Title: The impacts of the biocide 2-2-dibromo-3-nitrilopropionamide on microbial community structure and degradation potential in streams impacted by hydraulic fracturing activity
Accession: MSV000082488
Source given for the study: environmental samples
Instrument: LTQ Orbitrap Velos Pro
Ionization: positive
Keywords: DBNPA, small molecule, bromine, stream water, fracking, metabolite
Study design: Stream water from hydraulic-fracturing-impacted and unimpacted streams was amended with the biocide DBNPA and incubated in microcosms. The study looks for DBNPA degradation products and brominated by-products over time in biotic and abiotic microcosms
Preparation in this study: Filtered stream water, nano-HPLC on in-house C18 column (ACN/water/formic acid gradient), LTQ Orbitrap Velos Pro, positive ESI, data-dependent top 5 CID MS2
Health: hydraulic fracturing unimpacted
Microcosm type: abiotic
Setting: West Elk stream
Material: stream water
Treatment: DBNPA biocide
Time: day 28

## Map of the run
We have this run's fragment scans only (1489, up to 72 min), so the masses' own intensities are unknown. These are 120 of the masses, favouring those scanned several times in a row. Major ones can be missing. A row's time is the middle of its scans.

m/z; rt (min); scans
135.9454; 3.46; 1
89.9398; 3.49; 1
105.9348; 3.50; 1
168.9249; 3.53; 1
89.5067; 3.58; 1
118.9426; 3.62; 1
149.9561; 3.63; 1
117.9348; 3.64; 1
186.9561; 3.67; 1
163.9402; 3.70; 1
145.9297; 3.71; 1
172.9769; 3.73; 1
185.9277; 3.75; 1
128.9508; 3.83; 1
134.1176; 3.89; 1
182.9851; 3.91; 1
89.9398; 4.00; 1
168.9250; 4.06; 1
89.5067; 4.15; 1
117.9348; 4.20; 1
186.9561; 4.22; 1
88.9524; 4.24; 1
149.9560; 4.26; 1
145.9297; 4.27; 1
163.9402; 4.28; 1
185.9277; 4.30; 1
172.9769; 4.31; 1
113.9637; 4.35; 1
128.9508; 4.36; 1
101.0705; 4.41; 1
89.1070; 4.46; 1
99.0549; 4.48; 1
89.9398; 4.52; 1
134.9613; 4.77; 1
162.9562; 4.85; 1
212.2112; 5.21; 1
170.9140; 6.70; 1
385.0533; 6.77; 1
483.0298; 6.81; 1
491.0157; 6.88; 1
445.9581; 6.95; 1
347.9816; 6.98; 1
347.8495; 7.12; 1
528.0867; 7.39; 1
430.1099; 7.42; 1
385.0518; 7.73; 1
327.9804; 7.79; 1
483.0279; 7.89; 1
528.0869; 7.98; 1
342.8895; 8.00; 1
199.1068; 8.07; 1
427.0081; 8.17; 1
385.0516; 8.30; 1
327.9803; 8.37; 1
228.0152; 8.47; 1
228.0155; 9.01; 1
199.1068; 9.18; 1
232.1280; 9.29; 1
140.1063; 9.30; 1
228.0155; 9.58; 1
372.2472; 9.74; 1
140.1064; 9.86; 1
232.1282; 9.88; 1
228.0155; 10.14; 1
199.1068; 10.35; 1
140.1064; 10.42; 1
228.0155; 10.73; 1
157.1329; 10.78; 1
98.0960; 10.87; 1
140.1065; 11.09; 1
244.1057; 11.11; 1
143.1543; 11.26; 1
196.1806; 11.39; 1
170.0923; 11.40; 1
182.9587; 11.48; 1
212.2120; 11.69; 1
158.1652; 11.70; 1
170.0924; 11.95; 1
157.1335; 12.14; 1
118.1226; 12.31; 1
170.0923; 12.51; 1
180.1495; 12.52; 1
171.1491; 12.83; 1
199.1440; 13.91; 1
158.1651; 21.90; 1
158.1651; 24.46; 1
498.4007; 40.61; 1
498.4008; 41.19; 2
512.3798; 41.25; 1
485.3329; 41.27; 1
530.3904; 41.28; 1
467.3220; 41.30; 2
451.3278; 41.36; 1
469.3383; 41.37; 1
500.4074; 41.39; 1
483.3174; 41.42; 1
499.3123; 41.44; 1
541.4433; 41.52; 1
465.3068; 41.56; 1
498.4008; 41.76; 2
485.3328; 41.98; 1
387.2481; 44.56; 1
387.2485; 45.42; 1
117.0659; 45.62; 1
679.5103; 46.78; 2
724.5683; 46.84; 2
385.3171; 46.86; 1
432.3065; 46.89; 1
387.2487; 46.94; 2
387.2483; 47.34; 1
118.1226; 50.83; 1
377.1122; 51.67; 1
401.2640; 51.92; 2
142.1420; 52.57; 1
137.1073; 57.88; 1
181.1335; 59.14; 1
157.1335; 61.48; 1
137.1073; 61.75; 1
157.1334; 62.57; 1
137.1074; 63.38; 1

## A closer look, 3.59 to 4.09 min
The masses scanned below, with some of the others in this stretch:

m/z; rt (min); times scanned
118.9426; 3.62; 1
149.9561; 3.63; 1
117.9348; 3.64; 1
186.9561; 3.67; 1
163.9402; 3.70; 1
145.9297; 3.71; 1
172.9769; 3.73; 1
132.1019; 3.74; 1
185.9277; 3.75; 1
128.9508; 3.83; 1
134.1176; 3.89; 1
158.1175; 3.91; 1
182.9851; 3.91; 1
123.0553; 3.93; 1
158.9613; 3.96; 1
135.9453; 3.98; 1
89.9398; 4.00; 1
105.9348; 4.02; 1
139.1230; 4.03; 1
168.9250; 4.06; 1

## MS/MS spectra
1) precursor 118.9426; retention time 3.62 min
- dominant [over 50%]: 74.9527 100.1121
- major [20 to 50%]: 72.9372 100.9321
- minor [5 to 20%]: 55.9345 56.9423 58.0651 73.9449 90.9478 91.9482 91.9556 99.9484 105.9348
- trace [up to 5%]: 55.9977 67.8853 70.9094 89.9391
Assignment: Likely inorganic or metal-containing ion. Estimated probability 0.80.

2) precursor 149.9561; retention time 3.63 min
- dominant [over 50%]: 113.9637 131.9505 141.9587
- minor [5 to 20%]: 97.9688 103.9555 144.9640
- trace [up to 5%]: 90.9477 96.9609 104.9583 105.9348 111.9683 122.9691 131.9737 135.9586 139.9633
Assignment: Likely inorganic or metal-containing ion. Estimated probability 0.80.

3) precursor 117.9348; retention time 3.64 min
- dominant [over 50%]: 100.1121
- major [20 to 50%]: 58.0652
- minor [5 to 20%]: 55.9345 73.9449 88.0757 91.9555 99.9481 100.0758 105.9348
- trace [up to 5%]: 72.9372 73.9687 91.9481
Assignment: Likely inorganic or metal-containing ion. Estimated probability 0.80.

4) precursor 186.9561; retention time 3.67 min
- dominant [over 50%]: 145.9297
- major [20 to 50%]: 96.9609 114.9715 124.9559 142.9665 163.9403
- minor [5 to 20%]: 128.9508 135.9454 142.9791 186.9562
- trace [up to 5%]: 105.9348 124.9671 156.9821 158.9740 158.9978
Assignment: Likely inorganic or metal-containing ion. Estimated probability 0.80.

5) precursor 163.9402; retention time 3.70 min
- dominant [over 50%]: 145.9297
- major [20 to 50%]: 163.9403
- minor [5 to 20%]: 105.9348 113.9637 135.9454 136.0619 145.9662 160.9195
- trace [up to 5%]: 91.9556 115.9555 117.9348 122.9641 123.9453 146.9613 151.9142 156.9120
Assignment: Likely inorganic or metal-containing ion. Estimated probability 0.80.

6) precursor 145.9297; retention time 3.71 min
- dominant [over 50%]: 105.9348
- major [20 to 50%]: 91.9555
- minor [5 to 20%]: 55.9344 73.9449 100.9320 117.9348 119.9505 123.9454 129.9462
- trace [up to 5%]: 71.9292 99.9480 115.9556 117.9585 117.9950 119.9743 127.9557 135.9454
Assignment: Likely inorganic or metal-containing ion. Estimated probability 0.80.

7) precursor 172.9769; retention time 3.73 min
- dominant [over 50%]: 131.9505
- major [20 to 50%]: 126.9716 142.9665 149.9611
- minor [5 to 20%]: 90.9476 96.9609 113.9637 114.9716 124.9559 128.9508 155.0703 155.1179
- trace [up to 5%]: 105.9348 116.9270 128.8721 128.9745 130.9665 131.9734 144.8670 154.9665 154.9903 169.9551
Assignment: Likely inorganic or metal-containing ion. Estimated probability 0.80.

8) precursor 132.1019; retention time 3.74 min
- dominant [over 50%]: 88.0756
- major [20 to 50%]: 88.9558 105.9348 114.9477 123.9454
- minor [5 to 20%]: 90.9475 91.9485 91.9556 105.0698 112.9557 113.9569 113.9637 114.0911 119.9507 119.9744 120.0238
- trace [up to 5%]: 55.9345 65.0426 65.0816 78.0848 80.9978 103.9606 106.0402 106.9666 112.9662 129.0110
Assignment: C6H14NO2+; most likely C6H13NO2 as [M+H]+. No structure assigned. Some main peaks are unassigned, so the spectrum may be mixed.

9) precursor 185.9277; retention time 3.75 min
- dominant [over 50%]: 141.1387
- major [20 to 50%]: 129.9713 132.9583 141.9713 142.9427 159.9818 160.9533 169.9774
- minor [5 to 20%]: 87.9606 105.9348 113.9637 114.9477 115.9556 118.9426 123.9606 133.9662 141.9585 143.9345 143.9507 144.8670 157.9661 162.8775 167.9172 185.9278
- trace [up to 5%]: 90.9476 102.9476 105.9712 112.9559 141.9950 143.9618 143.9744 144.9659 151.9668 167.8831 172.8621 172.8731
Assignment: Likely inorganic or metal-containing ion. A better scan would help confirm this. Estimated probability 0.78.

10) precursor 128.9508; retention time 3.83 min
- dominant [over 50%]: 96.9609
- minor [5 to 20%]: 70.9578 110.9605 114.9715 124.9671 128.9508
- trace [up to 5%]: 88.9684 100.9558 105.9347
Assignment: Likely inorganic or metal-containing ion. Estimated probability 0.80.

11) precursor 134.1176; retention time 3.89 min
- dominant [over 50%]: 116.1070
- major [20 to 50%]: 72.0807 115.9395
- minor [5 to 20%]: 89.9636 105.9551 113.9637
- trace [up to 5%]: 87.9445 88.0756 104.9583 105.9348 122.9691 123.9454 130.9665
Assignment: Tentative composition C6H16NO2+. This spectrum alone may not be enough to confirm it. Estimated probability 0.81.
Peak assignments:
- 72.0807: C4H10N+ (loss of C2H6O2)
- 116.1070: C6H14NO+ (loss of H2O)

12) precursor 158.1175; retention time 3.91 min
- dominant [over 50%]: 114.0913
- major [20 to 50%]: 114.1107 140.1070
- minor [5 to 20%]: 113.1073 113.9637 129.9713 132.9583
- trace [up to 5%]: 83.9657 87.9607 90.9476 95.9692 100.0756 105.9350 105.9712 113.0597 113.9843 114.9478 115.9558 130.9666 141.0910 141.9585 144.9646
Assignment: Tentative composition C8H16NO2+. This spectrum alone may not be enough to confirm it. Estimated probability 0.67.
Peak assignments:
- 114.0913: C6H12NO+ (loss of C2H4O)
- 140.1070: C8H14NO+ (loss of H2O)

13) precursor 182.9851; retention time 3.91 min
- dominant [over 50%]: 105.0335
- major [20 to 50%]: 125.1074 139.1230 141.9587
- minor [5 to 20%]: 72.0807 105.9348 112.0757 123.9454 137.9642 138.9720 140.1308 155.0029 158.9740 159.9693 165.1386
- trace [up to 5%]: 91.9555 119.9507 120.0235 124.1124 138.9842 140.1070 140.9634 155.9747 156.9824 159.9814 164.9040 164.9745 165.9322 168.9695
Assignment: Mass differences fit CH3NO to 137.9642.

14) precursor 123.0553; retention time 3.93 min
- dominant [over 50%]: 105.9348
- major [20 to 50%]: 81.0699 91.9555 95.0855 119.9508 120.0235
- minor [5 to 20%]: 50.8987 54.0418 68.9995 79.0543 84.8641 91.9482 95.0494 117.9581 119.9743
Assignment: Tentative composition C6H7N2O+. Some main peaks are unassigned, so the spectrum may be mixed.

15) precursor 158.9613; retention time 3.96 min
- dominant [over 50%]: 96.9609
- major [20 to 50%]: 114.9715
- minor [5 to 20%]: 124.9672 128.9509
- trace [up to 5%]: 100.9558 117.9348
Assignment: Likely salt cluster ion. Estimated probability 0.80.

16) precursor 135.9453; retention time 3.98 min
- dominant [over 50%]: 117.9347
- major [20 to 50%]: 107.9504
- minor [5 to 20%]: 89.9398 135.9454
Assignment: Likely inorganic or metal-containing ion. Estimated probability 0.80.

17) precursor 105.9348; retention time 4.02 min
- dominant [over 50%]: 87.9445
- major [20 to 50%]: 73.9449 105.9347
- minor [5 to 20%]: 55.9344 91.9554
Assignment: Likely inorganic or metal-containing ion. Estimated probability 0.80.

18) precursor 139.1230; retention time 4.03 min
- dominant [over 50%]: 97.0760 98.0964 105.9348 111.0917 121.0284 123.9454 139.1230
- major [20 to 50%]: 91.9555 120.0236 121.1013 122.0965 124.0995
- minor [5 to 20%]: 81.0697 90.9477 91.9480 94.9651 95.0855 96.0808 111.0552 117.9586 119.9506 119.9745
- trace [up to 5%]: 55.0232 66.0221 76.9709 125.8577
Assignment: Composition C8H15N2+; not identified further.

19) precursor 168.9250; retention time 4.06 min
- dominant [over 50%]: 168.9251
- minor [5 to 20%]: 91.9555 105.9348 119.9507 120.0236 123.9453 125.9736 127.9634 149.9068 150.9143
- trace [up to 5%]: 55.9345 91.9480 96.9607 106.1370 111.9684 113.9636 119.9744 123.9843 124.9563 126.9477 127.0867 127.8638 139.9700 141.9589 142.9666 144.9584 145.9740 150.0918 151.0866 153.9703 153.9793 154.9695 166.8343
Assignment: Likely inorganic or metal-containing ion. Estimated probability 0.80.

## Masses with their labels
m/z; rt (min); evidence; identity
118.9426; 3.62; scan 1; probably an inorganic or metal-containing ion
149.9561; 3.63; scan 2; probably an inorganic or metal-containing ion
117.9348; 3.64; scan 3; probably an inorganic or metal-containing ion
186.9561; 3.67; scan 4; probably an inorganic or metal-containing ion
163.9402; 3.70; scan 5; probably an inorganic or metal-containing ion
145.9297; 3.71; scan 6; probably an inorganic or metal-containing ion
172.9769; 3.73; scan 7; probably an inorganic or metal-containing ion
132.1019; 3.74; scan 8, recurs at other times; probably C6H13NO2 [M+H]+ (the spectrum may be mixed) (perhaps background, or a peak's tail)
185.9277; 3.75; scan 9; probably an inorganic or metal-containing ion
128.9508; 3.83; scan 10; probably an inorganic or metal-containing ion
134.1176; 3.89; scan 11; tentatively C6H16NO2+
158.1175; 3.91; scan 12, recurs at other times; tentatively C8H16NO2+ (perhaps background, or a peak's tail)
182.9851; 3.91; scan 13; unknown
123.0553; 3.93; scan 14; tentatively C6H7N2O+ (the spectrum may be mixed)
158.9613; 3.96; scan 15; probably a salt cluster ion
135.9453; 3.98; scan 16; probably an inorganic or metal-containing ion
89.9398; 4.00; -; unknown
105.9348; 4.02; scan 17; probably an inorganic or metal-containing ion
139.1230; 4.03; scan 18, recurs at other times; probably C8H15N2+ (perhaps background, or a peak's tail)
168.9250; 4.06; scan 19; probably an inorganic or metal-containing ion